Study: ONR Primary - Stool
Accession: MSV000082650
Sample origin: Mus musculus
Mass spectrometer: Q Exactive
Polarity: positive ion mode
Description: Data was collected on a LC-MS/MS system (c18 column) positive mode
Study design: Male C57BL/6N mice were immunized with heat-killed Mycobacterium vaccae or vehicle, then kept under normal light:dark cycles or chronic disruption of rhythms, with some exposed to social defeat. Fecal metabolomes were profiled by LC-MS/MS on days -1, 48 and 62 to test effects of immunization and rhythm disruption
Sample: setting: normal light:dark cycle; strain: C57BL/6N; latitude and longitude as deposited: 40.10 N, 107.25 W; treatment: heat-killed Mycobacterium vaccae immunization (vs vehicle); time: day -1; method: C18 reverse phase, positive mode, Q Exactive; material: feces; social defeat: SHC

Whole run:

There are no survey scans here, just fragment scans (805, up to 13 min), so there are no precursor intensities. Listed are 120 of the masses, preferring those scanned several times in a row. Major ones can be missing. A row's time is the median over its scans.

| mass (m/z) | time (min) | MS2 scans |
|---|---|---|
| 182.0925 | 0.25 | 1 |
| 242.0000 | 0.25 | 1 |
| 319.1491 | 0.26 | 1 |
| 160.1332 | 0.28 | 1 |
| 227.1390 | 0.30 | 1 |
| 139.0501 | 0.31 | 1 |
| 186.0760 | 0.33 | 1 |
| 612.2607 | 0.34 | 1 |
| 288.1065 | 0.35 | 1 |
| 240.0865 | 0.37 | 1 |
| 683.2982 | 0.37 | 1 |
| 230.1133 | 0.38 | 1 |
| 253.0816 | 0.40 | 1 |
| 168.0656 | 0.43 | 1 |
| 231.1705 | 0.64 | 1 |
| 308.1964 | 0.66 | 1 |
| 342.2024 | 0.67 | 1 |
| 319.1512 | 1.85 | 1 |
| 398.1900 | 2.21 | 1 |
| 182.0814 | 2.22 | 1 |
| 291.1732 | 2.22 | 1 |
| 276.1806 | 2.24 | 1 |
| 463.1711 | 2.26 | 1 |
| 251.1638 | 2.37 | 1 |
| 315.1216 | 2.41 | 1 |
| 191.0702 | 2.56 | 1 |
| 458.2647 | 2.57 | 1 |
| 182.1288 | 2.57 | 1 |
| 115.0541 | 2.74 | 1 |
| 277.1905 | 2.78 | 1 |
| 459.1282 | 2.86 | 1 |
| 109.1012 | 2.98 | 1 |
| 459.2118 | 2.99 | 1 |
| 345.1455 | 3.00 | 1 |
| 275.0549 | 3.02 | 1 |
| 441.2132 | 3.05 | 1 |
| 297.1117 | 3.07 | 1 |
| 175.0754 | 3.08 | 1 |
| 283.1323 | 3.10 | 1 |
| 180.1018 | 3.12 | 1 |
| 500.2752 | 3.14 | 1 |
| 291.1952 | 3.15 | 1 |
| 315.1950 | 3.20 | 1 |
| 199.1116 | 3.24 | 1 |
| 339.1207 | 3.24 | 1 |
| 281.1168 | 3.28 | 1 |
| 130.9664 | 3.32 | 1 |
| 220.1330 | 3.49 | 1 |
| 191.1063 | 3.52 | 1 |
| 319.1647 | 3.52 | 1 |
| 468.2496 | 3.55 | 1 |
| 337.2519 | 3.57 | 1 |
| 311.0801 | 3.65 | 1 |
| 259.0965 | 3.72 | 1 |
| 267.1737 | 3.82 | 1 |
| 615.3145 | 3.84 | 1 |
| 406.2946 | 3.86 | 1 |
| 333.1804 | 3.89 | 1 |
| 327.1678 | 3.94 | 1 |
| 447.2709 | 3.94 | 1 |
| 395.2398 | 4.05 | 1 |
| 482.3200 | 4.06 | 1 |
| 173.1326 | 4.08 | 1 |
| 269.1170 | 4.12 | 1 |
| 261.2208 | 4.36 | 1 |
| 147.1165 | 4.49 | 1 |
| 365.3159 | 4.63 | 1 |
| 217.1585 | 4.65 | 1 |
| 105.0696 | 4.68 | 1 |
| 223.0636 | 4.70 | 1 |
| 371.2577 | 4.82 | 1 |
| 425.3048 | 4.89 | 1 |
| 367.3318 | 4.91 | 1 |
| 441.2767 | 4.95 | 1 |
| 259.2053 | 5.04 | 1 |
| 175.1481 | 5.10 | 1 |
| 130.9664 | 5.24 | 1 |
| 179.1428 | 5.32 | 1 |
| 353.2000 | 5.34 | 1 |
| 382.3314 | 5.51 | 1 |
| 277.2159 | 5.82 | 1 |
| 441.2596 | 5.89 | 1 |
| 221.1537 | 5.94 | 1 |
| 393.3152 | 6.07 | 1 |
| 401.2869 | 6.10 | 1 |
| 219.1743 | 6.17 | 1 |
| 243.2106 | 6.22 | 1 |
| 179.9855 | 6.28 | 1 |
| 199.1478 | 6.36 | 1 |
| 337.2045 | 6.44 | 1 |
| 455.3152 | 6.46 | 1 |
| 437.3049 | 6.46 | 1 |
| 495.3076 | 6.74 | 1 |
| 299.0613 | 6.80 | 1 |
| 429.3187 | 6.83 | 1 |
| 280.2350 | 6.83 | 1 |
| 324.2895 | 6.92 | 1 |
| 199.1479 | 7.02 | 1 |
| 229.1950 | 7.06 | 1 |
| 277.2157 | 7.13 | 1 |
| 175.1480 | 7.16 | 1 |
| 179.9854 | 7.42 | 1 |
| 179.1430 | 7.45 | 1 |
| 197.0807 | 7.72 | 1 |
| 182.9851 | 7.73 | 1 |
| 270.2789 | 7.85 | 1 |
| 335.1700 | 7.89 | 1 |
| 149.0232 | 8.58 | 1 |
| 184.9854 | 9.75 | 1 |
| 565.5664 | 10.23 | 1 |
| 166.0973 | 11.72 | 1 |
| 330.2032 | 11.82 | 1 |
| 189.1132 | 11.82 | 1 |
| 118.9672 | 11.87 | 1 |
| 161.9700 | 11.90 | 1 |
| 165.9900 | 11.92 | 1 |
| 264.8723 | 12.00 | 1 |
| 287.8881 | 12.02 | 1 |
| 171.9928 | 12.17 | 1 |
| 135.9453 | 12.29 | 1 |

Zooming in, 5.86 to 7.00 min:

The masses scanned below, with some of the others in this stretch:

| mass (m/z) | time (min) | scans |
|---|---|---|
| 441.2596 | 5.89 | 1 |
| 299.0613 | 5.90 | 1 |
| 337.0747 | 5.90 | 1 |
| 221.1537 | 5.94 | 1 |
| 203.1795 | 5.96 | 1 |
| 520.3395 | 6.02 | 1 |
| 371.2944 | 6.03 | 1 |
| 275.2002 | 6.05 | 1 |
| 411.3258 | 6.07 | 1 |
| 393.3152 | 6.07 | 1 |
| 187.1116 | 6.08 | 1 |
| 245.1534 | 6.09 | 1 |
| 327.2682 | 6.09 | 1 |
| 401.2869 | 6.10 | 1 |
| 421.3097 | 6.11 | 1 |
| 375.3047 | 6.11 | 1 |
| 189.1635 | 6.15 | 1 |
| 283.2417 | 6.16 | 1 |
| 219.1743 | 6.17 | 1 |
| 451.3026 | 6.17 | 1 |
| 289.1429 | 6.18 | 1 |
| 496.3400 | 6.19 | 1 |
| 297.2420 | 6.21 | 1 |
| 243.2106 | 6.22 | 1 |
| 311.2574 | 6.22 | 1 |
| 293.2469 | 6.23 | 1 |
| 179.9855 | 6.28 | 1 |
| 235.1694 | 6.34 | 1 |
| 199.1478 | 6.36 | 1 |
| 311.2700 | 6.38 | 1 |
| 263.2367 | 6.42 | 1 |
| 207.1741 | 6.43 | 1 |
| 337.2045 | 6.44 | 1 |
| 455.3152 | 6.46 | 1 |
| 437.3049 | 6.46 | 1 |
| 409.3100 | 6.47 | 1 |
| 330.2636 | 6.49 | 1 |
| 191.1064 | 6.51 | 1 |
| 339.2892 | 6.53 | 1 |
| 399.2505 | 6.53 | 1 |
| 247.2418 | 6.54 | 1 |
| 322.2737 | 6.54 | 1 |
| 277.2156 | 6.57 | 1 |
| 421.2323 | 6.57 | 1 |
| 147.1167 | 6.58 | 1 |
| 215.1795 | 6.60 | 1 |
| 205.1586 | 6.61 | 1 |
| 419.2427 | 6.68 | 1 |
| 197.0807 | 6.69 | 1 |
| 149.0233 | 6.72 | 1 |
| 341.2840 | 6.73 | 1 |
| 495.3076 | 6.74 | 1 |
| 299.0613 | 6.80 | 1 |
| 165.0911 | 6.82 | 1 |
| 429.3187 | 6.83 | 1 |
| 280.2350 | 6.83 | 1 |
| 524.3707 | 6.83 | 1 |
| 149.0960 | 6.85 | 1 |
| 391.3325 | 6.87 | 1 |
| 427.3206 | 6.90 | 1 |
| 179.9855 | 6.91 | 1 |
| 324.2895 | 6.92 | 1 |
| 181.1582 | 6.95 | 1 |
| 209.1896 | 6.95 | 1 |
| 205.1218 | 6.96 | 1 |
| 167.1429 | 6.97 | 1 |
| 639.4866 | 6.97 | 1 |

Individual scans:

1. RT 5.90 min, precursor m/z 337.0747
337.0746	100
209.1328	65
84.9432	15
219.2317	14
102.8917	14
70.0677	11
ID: Candidate ion formulas, none certain: C18H19Cl2O2+, score 0.12.

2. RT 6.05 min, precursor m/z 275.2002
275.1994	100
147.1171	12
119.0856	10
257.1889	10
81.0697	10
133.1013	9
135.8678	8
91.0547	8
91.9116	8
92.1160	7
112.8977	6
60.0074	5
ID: Ion formula C18H27O2+; adduct and structure open.
Assigned peaks:
- 81.0697 = C6H9+ (C12H18O2 lost)
- 91.0547 = C7H7+ (C11H20O2 lost)
- 119.0856 = C9H11+ (C9H16O2 lost)
- 133.1013 = C10H13+ (C8H14O2 lost)
- 147.1171 = C11H15+ (C7H12O2 lost)
- 257.1889 = C18H25O+ (H2O lost)
- 275.1994 = C18H27O2+ (precursor)

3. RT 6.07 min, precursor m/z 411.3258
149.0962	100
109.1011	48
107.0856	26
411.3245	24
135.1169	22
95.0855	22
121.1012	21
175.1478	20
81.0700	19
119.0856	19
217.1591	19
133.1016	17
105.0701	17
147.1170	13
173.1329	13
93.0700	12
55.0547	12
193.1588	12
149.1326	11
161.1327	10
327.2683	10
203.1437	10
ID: Ion formula C28H43O2+; adduct and structure open.
Assigned peaks:
- 55.0547 = C4H7+
- 81.0700 = C6H9+
- 93.0700 = C7H9+
- 95.0855 = C7H11+
- 105.0701 = C8H9+
- 107.0856 = C8H11+
- 109.1011 = C8H13+
- 119.0856 = C9H11+
- 121.1012 = C9H13+
- 133.1016 = C10H13+
- 135.1169 = C10H15+
- 147.1170 = C11H15+
- 149.0962 = C10H13O+
- 149.1326 = C11H17+
- 161.1327 = C12H17+
- 173.1329 = C13H17+
- 175.1478 = C13H19+
- 193.1588 = C13H21O+
- 203.1437 = C14H19O+
- 217.1591 = C15H21O+ (C13H22O lost)
- 327.2683 = C23H35O+ (C5H8O lost)
- 411.3245 = C28H43O2+ (precursor)

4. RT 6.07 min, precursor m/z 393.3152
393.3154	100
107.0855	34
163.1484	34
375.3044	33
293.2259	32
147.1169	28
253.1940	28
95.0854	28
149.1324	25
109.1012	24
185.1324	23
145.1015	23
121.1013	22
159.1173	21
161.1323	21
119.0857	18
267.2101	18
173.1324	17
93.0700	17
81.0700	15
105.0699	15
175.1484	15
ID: Ion formula C28H41O+; adduct and structure open.
Assigned peaks:
- 81.0700 = C6H9+
- 93.0700 = C7H9+
- 95.0854 = C7H11+
- 105.0699 = C8H9+
- 107.0855 = C8H11+
- 109.1012 = C8H13+
- 119.0857 = C9H11+
- 121.1013 = C9H13+
- 145.1015 = C11H13+
- 147.1169 = C11H15+
- 149.1324 = C11H17+
- 159.1173 = C12H15+
- 161.1323 = C12H17+
- 163.1484 = C12H19+
- 173.1324 = C13H17+
- 175.1484 = C13H19+
- 185.1324 = C14H17+
- 253.1940 = C19H25+ (C9H16O lost)
- 267.2101 = C20H27+ (C8H14O lost)
- 293.2259 = C22H29+ (C6H12O lost)
- 375.3044 = C28H39+ (H2O lost)
- 393.3154 = C28H41O+ (precursor)

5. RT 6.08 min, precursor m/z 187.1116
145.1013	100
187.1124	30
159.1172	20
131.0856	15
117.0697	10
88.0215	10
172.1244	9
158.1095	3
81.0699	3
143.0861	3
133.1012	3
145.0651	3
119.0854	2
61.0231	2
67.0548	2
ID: Ion formula C13H15O+; adduct and structure open.
Assigned peaks:
- 117.0697 = C9H9+ (C4H6O lost)
- 131.0856 = C10H11+ (C3H4O lost)
- 145.1013 = C11H13+ (C2H2O lost)
- 159.1172 = C12H15+ (CO lost)
- 187.1124 = C13H15O+ (precursor)

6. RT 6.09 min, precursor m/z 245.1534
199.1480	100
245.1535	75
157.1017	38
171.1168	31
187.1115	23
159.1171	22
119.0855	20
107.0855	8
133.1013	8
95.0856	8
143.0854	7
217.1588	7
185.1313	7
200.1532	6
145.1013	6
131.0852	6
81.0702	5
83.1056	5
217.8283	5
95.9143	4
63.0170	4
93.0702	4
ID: Ion formula C16H21O2+; adduct and structure open.
Assigned peaks:
- 81.0702 = C6H9+ (C10H12O2 lost)
- 93.0702 = C7H9+ (C9H12O2 lost)
- 95.0856 = C7H11+ (C9H10O2 lost)
- 107.0855 = C8H11+ (C8H10O2 lost)
- 119.0855 = C9H11+ (C7H10O2 lost)
- 131.0852 = C10H11+ (C6H10O2 lost)
- 133.1013 = C10H13+ (C6H8O2 lost)
- 143.0854 = C11H11+ (C5H10O2 lost)
- 145.1013 = C11H13+ (C5H8O2 lost)
- 157.1017 = C12H13+ (C4H8O2 lost)
- 159.1171 = C12H15+ (C4H6O2 lost)
- 171.1168 = C13H15+ (C3H6O2 lost)
- 187.1115 = C13H15O+ (C3H6O lost)
- 199.1480 = C15H19+ (CH2O2 lost)
- 217.1588 = C15H21O+ (CO lost)
- 245.1535 = C16H21O2+ (precursor)

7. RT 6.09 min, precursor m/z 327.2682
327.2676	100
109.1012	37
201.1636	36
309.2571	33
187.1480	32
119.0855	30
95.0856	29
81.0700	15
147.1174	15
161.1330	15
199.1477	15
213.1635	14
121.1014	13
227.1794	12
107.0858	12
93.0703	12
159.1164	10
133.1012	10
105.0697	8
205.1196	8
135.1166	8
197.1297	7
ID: Ion formula C23H35O+; adduct and structure open.
Structure candidates for C23H36O2 [M+H-H2O]+, most likely first:
- 6% CC(=O)C1(C)C(C)CC2C3CCC4CC(O)CCC4(C)C3=CCC21C
- 5% CC(O)C1CC=C2C3=C(CCC21C)C1(C)CCC(O)C(C)(C)C1CC3
- 89% not listed
Assigned peaks:
- 81.0700 = C6H9+
- 93.0703 = C7H9+
- 95.0856 = C7H11+
- 105.0697 = C8H9+
- 107.0858 = C8H11+
- 109.1012 = C8H13+
- 119.0855 = C9H11+
- 121.1014 = C9H13+
- 133.1012 = C10H13+ (C13H22O lost)
- 135.1166 = C10H15+ (C13H20O lost)
- 147.1174 = C11H15+ (C12H20O lost)
- 159.1164 = C12H15+ (C11H20O lost)
- 161.1330 = C12H17+ (C11H18O lost)
- 187.1480 = C14H19+ (C9H16O lost)
- 199.1477 = C15H19+ (C8H16O lost)
- 201.1636 = C15H21+ (C8H14O lost)
- 213.1635 = C16H21+ (C7H14O lost)
- 227.1794 = C17H23+ (C6H12O lost)
- 309.2571 = C23H33+ (H2O lost)
- 327.2676 = C23H35O+ (precursor)

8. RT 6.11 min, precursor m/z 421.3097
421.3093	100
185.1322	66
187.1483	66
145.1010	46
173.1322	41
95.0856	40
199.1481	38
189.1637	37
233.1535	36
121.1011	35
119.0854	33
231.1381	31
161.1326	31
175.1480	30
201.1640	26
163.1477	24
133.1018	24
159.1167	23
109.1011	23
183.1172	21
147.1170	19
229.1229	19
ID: Ion formula C29H41O2+; adduct and structure open.
Assigned peaks:
- 95.0856 = C7H11+
- 109.1011 = C8H13+
- 119.0854 = C9H11+
- 121.1011 = C9H13+
- 133.1018 = C10H13+
- 145.1010 = C11H13+
- 147.1170 = C11H15+
- 159.1167 = C12H15+
- 161.1326 = C12H17+
- 163.1477 = C12H19+
- 173.1322 = C13H17+
- 175.1480 = C13H19+
- 183.1172 = C14H15+
- 185.1322 = C14H17+
- 187.1483 = C14H19+
- 189.1637 = C14H21+
- 199.1481 = C15H19+
- 201.1640 = C15H21+
- 229.1229 = C15H17O2+ (C14H24 lost)
- 231.1381 = C15H19O2+ (C14H22 lost)
- 233.1535 = C15H21O2+ (C14H20 lost)
- 421.3093 = C29H41O2+ (precursor)

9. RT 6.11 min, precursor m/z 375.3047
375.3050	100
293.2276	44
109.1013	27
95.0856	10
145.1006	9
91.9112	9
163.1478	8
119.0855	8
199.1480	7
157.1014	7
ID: Tentative composition C28H39+.
Assigned peaks:
- 95.0856 = C7H11+
- 109.1013 = C8H13+
- 119.0855 = C9H11+
- 145.1006 = C11H13+
- 157.1014 = C12H13+
- 163.1478 = C12H19+
- 199.1480 = C15H19+ (C13H20 lost)
- 293.2276 = C22H29+ (C6H10 lost)
- 375.3050 = C28H39+ (precursor)

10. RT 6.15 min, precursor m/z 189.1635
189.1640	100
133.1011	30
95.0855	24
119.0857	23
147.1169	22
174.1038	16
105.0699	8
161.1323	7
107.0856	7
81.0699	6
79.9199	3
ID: Ion formula C14H21+; adduct and structure open.
Assigned peaks:
- 81.0699 = C6H9+ (C8H12 lost)
- 95.0855 = C7H11+ (C7H10 lost)
- 105.0699 = C8H9+ (C6H12 lost)
- 107.0856 = C8H11+ (C6H10 lost)
- 119.0857 = C9H11+ (C5H10 lost)
- 133.1011 = C10H13+ (C4H8 lost)
- 147.1169 = C11H15+ (C3H6 lost)
- 161.1323 = C12H17+ (C2H4 lost)
- 189.1640 = C14H21+ (precursor)

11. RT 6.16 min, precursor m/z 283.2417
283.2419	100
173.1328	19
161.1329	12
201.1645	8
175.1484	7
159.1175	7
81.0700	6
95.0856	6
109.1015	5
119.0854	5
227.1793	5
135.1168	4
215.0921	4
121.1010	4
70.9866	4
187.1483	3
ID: Ion formula C21H31+; adduct and structure open.
Structure candidates, most likely first:
- 22% C=CC1CCC2C3C(O)CC4CC(O)CCC4(C)C3CCC12C as [M+H-2H2O]+
- 7% C=CC1CCC2(O)C3CCC4CC(O)CCC4(C)C3CCC12C as [M+H-2H2O]+
- 5% C=C1CCC2C3CC=C4C=C(C)CCC4(C)C3CCC12C as [M+H]+
- 66% not listed
Assigned peaks:
- 81.0700 = C6H9+
- 95.0856 = C7H11+ (C14H20 lost)
- 109.1015 = C8H13+ (C13H18 lost)
- 119.0854 = C9H11+ (C12H20 lost)
- 121.1010 = C9H13+ (C12H18 lost)
- 135.1168 = C10H15+ (C11H16 lost)
- 159.1175 = C12H15+ (C9H16 lost)
- 161.1329 = C12H17+ (C9H14 lost)
- 173.1328 = C13H17+ (C8H14 lost)
- 175.1484 = C13H19+ (C8H12 lost)
- 187.1483 = C14H19+ (C7H12 lost)
- 201.1645 = C15H21+ (C6H10 lost)
- 227.1793 = C17H23+ (C4H8 lost)
- 283.2419 = C21H31+ (precursor)

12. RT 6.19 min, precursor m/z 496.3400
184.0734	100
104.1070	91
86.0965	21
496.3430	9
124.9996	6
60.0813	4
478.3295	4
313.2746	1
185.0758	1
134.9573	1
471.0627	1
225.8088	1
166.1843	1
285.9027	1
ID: [M+H]+ of LPC 16:0, C24H50NO7P (rule-based lipid annotation).
Assigned peaks:
- 60.0813 = C3H10N+
- 86.0965 = C5H12N+
- 104.1070 = C5H14NO+
- 124.9996 = C2H6O4P+
- 184.0734 = C5H15NO4P+
- 478.3295 = C24H49NO6P+ (H2O lost)
- 496.3430 = C24H51NO7P+ (precursor)

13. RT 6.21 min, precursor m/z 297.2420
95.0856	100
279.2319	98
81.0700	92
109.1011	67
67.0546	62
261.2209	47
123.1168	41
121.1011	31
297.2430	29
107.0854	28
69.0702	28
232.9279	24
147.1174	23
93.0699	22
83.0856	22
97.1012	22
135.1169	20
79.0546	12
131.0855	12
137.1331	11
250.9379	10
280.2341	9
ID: Ion formula C18H33O3+; adduct and structure open.
Assigned peaks:
- 67.0546 = C5H7+
- 69.0702 = C5H9+
- 79.0546 = C6H7+
- 81.0700 = C6H9+
- 83.0856 = C6H11+
- 93.0699 = C7H9+
- 95.0856 = C7H11+
- 97.1012 = C7H13+
- 107.0854 = C8H11+ (C10H22O3 lost)
- 109.1011 = C8H13+ (C10H20O3 lost)
- 121.1011 = C9H13+ (C9H20O3 lost)
- 123.1168 = C9H15+ (C9H18O3 lost)
- 131.0855 = C10H11+
- 135.1169 = C10H15+ (C8H18O3 lost)
- 137.1331 = C10H17+ (C8H16O3 lost)
- 147.1174 = C11H15+
- 261.2209 = C18H29O+ (2 H2O lost)
- 279.2319 = C18H31O2+ (H2O lost)
- 297.2430 = C18H33O3+ (precursor)

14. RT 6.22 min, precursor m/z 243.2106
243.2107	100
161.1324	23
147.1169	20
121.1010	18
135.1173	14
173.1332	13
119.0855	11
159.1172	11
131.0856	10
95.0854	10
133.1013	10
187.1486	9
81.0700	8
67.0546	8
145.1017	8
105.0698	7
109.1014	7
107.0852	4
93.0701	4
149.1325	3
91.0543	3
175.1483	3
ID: Ion formula C18H27+; adduct and structure open.
Structure candidates for C18H28O [M+H-H2O]+, most likely first:
- 4% CCC=CCC=CCC=CC=CC(O)CC=CCC (in silico)
- 3% CCC=CCC=CC=CC(O)CC=CCC=CCC (in silico)
- 3% CCC=CCC=CCC=CCC=CC=CC(O)CC (in silico)
- 90% not listed
Assigned peaks:
- 67.0546 = C5H7+ (C13H20 lost)
- 81.0700 = C6H9+ (C12H18 lost)
- 91.0543 = C7H7+ (C11H20 lost)
- 93.0701 = C7H9+ (C11H18 lost)
- 95.0854 = C7H11+ (C11H16 lost)
- 105.0698 = C8H9+ (C10H18 lost)
- 107.0852 = C8H11+ (C10H16 lost)
- 109.1014 = C8H13+ (C10H14 lost)
- 119.0855 = C9H11+ (C9H16 lost)
- 121.1010 = C9H13+ (C9H14 lost)
- 131.0856 = C10H11+ (C8H16 lost)
- 133.1013 = C10H13+ (C8H14 lost)
- 135.1173 = C10H15+ (C8H12 lost)
- 145.1017 = C11H13+ (C7H14 lost)
- 147.1169 = C11H15+ (C7H12 lost)
- 149.1325 = C11H17+ (C7H10 lost)
- 159.1172 = C12H15+ (C6H12 lost)
- 161.1324 = C12H17+ (C6H10 lost)
- 173.1332 = C13H17+ (C5H10 lost)
- 175.1483 = C13H19+ (C5H8 lost)
- 187.1486 = C14H19+ (C4H8 lost)
- 243.2107 = C18H27+ (precursor)

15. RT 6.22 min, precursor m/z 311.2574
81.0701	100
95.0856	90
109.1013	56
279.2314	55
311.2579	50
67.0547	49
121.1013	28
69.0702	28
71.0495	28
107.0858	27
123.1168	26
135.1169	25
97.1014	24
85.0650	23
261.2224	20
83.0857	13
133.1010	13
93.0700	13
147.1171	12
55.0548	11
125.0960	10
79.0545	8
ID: Ion formula C19H35O3+; adduct and structure open.
Assigned peaks:
- 55.0548 = C4H7+
- 67.0547 = C5H7+
- 69.0702 = C5H9+
- 71.0495 = C4H7O+
- 79.0545 = C6H7+
- 81.0701 = C6H9+
- 83.0857 = C6H11+
- 85.0650 = C5H9O+
- 93.0700 = C7H9+
- 95.0856 = C7H11+
- 97.1014 = C7H13+
- 107.0858 = C8H11+
- 109.1013 = C8H13+
- 121.1013 = C9H13+ (C10H22O3 lost)
- 123.1168 = C9H15+ (C10H20O3 lost)
- 125.0960 = C8H13O+ (C11H22O2 lost)
- 133.1010 = C10H13+
- 135.1169 = C10H15+ (C9H20O3 lost)
- 147.1171 = C11H15+
- 261.2224 = C18H29O+
- 279.2314 = C18H31O2+ (CH4O lost)
- 311.2579 = C19H35O3+ (precursor)

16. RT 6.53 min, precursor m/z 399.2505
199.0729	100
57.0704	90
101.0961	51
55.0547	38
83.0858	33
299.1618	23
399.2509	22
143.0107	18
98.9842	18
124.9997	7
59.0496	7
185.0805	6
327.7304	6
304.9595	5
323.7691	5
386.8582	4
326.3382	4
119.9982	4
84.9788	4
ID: [M+H]+ of C18H39O7P: Tri(butoxyethyl)phosphate, CCCCOCCOP(=O)(OCCOCCCC)OCCOCCCC.
Structure candidates for C18H39O7P [M+H]+, most likely first:
- 97% Tri(butoxyethyl)phosphate, CCCCOCCOP(=O)(OCCOCCCC)OCCOCCCC
- 3% not listed
Assigned peaks:
- 55.0547 = C4H7+
- 57.0704 = C4H9+
- 59.0496 = C3H7O+
- 83.0858 = C6H11+
- 98.9842 = H4O4P+
- 101.0961 = C6H13O+
- 124.9997 = C2H6O4P+
- 143.0107 = C2H8O5P+
- 185.0805 = C9H13O4+
- 199.0729 = C6H16O5P+
- 299.1618 = C12H28O6P+ (C6H12O lost)
- 399.2509 = C18H40O7P+ (precursor)

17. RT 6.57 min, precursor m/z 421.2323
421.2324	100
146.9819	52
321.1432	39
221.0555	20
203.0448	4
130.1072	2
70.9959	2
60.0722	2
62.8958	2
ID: Elutes with scan 16, and together they fit one molecule, C18H39O7P, as [M+H]+ there and [M+Na]+ here. So this ion is probably C18H39NaO7P+.
Structure candidates for C18H39O7P [M+Na]+, most likely first:
- 17% Tri(butoxyethyl)phosphate, CCCCOCCOP(=O)(OCCOCCCC)OCCOCCCC
- 83% not listed
Assigned peaks:
- 146.9819 = C2H5NaO4P+
- 203.0448 = C6H13NaO4P+
- 221.0555 = C6H15NaO5P+
- 321.1432 = C12H27NaO6P+ (C6H12O lost)
- 421.2324 = C18H39NaO7P+ (precursor)

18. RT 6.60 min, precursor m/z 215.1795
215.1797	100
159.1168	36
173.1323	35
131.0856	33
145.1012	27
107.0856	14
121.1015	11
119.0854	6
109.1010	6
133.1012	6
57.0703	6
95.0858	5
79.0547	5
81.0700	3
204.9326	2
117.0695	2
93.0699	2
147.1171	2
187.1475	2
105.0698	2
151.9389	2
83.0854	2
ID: Ion formula C16H23+; adduct and structure open.
Assigned peaks:
- 57.0703 = C4H9+ (C12H14 lost)
- 79.0547 = C6H7+ (C10H16 lost)
- 81.0700 = C6H9+ (C10H14 lost)
- 83.0854 = C6H11+ (C10H12 lost)
- 93.0699 = C7H9+ (C9H14 lost)
- 95.0858 = C7H11+ (C9H12 lost)
- 105.0698 = C8H9+ (C8H14 lost)
- 107.0856 = C8H11+ (C8H12 lost)
- 109.1010 = C8H13+ (C8H10 lost)
- 117.0695 = C9H9+ (C7H14 lost)
- 119.0854 = C9H11+ (C7H12 lost)
- 121.1015 = C9H13+ (C7H10 lost)
- 131.0856 = C10H11+ (C6H12 lost)
- 133.1012 = C10H13+ (C6H10 lost)
- 145.1012 = C11H13+ (C5H10 lost)
- 147.1171 = C11H15+ (C5H8 lost)
- 159.1168 = C12H15+ (C4H8 lost)
- 173.1323 = C13H17+ (C3H6 lost)
- 187.1475 = C14H19+ (C2H4 lost)
- 215.1797 = C16H23+ (precursor)

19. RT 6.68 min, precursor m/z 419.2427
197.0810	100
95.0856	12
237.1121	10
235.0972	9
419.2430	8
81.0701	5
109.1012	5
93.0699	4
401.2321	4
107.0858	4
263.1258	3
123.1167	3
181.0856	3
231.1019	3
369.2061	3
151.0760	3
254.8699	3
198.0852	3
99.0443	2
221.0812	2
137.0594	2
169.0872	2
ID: Ion formula C24H35O6+; adduct and structure open. Likely class: Prenol lipids.
Assigned peaks:
- 81.0701 = C6H9+
- 93.0699 = C7H9+
- 95.0856 = C7H11+
- 109.1012 = C8H13+
- 197.0810 = C10H13O4+
- 235.0972 = C13H15O4+ (C11H20O2 lost)
- 237.1121 = C13H17O4+ (C11H18O2 lost)
- 419.2430 = C24H35O6+ (precursor)

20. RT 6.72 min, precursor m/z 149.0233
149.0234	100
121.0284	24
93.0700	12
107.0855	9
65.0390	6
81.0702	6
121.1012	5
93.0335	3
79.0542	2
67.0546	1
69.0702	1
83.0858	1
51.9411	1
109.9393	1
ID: Ion formula C8H5O3+; adduct and structure open.
Assigned peaks:
- 65.0390 = C5H5+ (C3O3 lost)
- 93.0335 = C6H5O+ (C2O2 lost)
- 121.0284 = C7H5O2+ (CO lost)
- 149.0234 = C8H5O3+ (precursor)

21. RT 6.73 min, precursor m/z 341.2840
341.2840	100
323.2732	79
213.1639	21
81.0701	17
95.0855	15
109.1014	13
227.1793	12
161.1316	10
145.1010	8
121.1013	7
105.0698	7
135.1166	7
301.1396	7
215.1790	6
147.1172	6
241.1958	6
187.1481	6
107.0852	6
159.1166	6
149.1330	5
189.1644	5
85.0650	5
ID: Ion formula C24H37O+; adduct and structure open. Likely class: Steroids and steroid derivatives.
Structure candidates, most likely first:
- 4% CC(CCC=O)C1CCC2C3CCC4CC(O)CCC4(C)C3=CCC12C as [M+H-H2O]+
- 3% CC(=O)CCCC1CCC2C3CC=C4CC(O)CCC4(C)C3CCC12C as [M+H-H2O]+
- 3% Lithocholic acid, CC(CCC(=O)O)C1CCC2C3CCC4CC(O)CCC4(C)C3CCC12C as [M+H-2H2O]+
- 90% not listed
Assigned peaks:
- 81.0701 = C6H9+
- 85.0650 = C5H9O+
- 95.0855 = C7H11+
- 105.0698 = C8H9+
- 107.0852 = C8H11+
- 109.1014 = C8H13+
- 121.1013 = C9H13+
- 135.1166 = C10H15+
- 145.1010 = C11H13+ (C13H24O lost)
- 147.1172 = C11H15+ (C13H22O lost)
- 149.1330 = C11H17+ (C13H20O lost)
- 159.1166 = C12H15+ (C12H22O lost)
- 161.1316 = C12H17+ (C12H20O lost)
- 187.1481 = C14H19+ (C10H18O lost)
- 189.1644 = C14H21+ (C10H16O lost)
- 213.1639 = C16H21+ (C8H16O lost)
- 215.1790 = C16H23+ (C8H14O lost)
- 227.1793 = C17H23+ (C7H14O lost)
- 241.1958 = C18H25+ (C6H12O lost)
- 323.2732 = C24H35+ (H2O lost)
- 341.2840 = C24H37O+ (precursor)

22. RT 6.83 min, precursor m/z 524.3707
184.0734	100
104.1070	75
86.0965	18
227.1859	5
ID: Ion formula C26H55NO7P+; adduct and structure open. Likely class: Glycerophospholipids.
Assigned peaks:
- 86.0965 = C5H12N+
- 104.1070 = C5H14NO+
- 184.0734 = C5H15NO4P+

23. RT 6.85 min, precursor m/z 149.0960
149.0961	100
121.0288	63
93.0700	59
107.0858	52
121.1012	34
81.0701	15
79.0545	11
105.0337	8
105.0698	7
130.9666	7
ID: Ion formula C10H13O+; adduct and structure open.
Structure candidates for C10H14O2 [M+H-H2O]+, most likely first:
- 46% Perillic acid, C=C(C)C1CC=C(C(=O)O)CC1
- 54% not listed
Assigned peaks:
- 79.0545 = C6H7+ (C4H6O lost)
- 81.0701 = C6H9+ (C4H4O lost)
- 93.0700 = C7H9+ (C3H4O lost)
- 105.0337 = C7H5O+ (C3H8 lost)
- 105.0698 = C8H9+ (C2H4O lost)
- 107.0858 = C8H11+ (C2H2O lost)
- 121.1012 = C9H13+ (CO lost)
- 149.0961 = C10H13O+ (precursor)

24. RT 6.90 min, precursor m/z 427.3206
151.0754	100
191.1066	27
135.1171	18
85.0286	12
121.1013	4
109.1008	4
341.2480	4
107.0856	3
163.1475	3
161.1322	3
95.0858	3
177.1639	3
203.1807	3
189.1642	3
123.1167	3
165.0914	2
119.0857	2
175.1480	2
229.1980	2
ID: Ion formula C28H43O3+; adduct and structure open.
Assigned peaks:
- 85.0286 = C4H5O2+
- 121.1013 = C9H13+
- 135.1171 = C10H15+
- 151.0754 = C9H11O2+
- 191.1066 = C12H15O2+

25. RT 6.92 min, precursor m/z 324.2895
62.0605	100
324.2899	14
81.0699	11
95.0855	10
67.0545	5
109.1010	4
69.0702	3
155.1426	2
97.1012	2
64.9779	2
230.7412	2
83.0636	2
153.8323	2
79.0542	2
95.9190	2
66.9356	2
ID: Lipid NAE 18:2 (C20H37NO2, [M+H]+); chains and positions are not fixed.
Assigned peaks:
- 62.0605 = C2H8NO+
- 67.0545 = C5H7+
- 81.0699 = C6H9+
- 95.0855 = C7H11+
- 324.2899 = C20H38NO2+ (precursor)

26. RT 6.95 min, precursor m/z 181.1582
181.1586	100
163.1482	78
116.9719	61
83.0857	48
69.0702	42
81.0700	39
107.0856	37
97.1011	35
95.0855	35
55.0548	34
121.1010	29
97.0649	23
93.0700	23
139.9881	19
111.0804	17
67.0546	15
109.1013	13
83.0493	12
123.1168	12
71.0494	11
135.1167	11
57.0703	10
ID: Ion formula C12H21O+; adduct and structure open.
Assigned peaks:
- 55.0548 = C4H7+ (C8H14O lost)
- 57.0703 = C4H9+ (C8H12O lost)
- 67.0546 = C5H7+ (C7H14O lost)
- 69.0702 = C5H9+ (C7H12O lost)
- 71.0494 = C4H7O+ (C8H14 lost)
- 81.0700 = C6H9+ (C6H12O lost)
- 83.0493 = C5H7O+ (C7H14 lost)
- 83.0857 = C6H11+ (C6H10O lost)
- 93.0700 = C7H9+ (C5H12O lost)
- 95.0855 = C7H11+ (C5H10O lost)
- 97.0649 = C6H9O+ (C6H12 lost)
- 97.1011 = C7H13+ (C5H8O lost)
- 107.0856 = C8H11+ (C4H10O lost)
- 109.1013 = C8H13+ (C4H8O lost)
- 111.0804 = C7H11O+ (C5H10 lost)
- 121.1010 = C9H13+ (C3H8O lost)
- 123.1168 = C9H15+ (C3H6O lost)
- 135.1167 = C10H15+ (C2H6O lost)
- 163.1482 = C12H19+ (H2O lost)
- 181.1586 = C12H21O+ (precursor)

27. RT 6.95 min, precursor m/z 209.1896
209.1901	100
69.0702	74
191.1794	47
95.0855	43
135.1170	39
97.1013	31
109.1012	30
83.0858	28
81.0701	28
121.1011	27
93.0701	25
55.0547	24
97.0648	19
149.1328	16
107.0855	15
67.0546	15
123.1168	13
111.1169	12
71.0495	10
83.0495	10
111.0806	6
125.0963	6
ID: Ion formula C14H25O+; adduct and structure open.
Assigned peaks:
- 55.0547 = C4H7+ (C10H18O lost)
- 67.0546 = C5H7+ (C9H18O lost)
- 69.0702 = C5H9+ (C9H16O lost)
- 71.0495 = C4H7O+ (C10H18 lost)
- 81.0701 = C6H9+ (C8H16O lost)
- 83.0495 = C5H7O+ (C9H18 lost)
- 83.0858 = C6H11+ (C8H14O lost)
- 93.0701 = C7H9+ (C7H16O lost)
- 95.0855 = C7H11+ (C7H14O lost)
- 97.0648 = C6H9O+ (C8H16 lost)
- 97.1013 = C7H13+ (C7H12O lost)
- 107.0855 = C8H11+ (C6H14O lost)
- 109.1012 = C8H13+ (C6H12O lost)
- 111.0806 = C7H11O+ (C7H14 lost)
- 111.1169 = C8H15+ (C6H10O lost)
- 121.1011 = C9H13+ (C5H12O lost)
- 123.1168 = C9H15+ (C5H10O lost)
- 125.0963 = C8H13O+ (C6H12 lost)
- 135.1170 = C10H15+ (C4H10O lost)
- 149.1328 = C11H17+ (C3H8O lost)
- 191.1794 = C14H23+ (H2O lost)
- 209.1901 = C14H25O+ (precursor)

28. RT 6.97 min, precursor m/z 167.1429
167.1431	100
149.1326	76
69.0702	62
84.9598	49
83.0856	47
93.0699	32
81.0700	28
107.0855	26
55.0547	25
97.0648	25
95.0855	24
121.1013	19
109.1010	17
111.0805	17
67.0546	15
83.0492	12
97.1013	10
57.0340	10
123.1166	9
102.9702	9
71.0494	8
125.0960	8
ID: Ion formula C11H19O+; adduct and structure open.
Assigned peaks:
- 55.0547 = C4H7+ (C7H12O lost)
- 57.0340 = C3H5O+ (C8H14 lost)
- 67.0546 = C5H7+ (C6H12O lost)
- 69.0702 = C5H9+ (C6H10O lost)
- 71.0494 = C4H7O+ (C7H12 lost)
- 81.0700 = C6H9+ (C5H10O lost)
- 83.0492 = C5H7O+ (C6H12 lost)
- 83.0856 = C6H11+ (C5H8O lost)
- 93.0699 = C7H9+ (C4H10O lost)
- 95.0855 = C7H11+ (C4H8O lost)
- 97.0648 = C6H9O+ (C5H10 lost)
- 97.1013 = C7H13+ (C4H6O lost)
- 107.0855 = C8H11+ (C3H8O lost)
- 109.1010 = C8H13+ (C3H6O lost)
- 111.0805 = C7H11O+ (C4H8 lost)
- 121.1013 = C9H13+ (C2H6O lost)
- 123.1166 = C9H15+ (C2H4O lost)
- 125.0960 = C8H13O+ (C3H6 lost)
- 149.1326 = C11H17+ (H2O lost)
- 167.1431 = C11H19O+ (precursor)

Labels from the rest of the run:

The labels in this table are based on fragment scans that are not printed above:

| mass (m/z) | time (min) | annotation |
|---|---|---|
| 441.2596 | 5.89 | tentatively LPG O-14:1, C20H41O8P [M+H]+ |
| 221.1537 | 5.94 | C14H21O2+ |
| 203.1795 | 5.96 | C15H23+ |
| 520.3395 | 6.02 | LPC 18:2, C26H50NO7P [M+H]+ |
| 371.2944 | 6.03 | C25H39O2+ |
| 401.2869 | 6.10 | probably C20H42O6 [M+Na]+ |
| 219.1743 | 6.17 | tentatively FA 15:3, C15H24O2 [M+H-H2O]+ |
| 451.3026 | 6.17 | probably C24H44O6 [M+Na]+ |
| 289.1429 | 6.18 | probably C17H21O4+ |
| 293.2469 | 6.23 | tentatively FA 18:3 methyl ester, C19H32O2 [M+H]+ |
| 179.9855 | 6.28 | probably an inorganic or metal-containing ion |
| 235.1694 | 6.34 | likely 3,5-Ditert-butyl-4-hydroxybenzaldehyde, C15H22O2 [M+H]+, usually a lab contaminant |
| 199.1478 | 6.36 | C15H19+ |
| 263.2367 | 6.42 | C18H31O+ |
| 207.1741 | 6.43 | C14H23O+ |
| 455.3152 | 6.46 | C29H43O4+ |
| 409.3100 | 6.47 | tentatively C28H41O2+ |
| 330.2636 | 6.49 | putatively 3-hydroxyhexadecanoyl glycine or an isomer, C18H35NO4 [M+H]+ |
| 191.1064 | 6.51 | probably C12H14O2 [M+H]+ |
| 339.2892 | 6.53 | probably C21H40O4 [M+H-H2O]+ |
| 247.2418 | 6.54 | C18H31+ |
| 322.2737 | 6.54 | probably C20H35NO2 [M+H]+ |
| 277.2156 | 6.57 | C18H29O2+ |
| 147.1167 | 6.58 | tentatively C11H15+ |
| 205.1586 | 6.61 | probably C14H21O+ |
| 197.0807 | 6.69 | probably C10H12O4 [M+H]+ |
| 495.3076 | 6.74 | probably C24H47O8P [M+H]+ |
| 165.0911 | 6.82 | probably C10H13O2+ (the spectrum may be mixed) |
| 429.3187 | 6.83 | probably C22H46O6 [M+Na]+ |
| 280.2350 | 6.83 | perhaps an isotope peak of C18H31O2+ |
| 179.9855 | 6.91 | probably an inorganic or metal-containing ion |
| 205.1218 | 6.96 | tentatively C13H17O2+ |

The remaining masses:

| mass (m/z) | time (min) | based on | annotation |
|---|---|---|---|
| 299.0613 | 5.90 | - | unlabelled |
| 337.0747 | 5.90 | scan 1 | unlabelled |
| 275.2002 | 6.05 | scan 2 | C18H27O2+ |
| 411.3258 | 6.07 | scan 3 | C28H43O2+ |
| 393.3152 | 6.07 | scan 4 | C28H41O+ |
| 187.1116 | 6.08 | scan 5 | C13H15O+ |
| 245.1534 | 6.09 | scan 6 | C16H21O2+ |
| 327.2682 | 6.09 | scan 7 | C23H35O+ |
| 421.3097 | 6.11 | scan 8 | C29H41O2+ |
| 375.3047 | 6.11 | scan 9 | tentatively C28H39+ |
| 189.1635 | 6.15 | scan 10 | C14H21+ |
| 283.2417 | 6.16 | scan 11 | C21H31+ |
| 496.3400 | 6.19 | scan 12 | LPC 16:0, C24H50NO7P [M+H]+ |
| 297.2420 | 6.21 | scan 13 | C18H33O3+ |
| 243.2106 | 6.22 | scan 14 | C18H27+ |
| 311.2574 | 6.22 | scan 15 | C19H35O3+ |
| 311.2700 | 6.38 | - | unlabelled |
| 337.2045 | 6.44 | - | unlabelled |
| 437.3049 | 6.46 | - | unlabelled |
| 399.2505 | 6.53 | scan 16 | Tri(butoxyethyl)phosphate, C18H39O7P [M+H]+, usually a lab contaminant |
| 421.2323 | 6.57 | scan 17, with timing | probably [M+Na]+ of the molecule that gives 399.2505 (Tri(butoxyethyl)phosphate), usually a lab contaminant |
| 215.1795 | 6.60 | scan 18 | C16H23+ |
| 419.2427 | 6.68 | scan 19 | C24H35O6+ |
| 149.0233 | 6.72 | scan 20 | C8H5O3+ |
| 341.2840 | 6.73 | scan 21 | C24H37O+ |
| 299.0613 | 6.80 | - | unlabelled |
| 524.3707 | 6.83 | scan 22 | C26H55NO7P+ |
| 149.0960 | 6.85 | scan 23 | C10H13O+ |
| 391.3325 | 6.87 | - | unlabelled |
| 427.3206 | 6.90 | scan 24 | C28H43O3+ |
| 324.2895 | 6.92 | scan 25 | NAE 18:2, C20H37NO2 [M+H]+ |
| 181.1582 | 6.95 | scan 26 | C12H21O+ |
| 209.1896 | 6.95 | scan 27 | C14H25O+ |
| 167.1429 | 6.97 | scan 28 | C11H19O+ |
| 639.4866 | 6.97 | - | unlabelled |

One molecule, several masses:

- At 6.53 min, 2 masses probably come from one molecule, Tri(butoxyethyl)phosphate (C18H39O7P), usually a lab contaminant: 399.2505 [M+H]+ and 421.2323 [M+Na]+.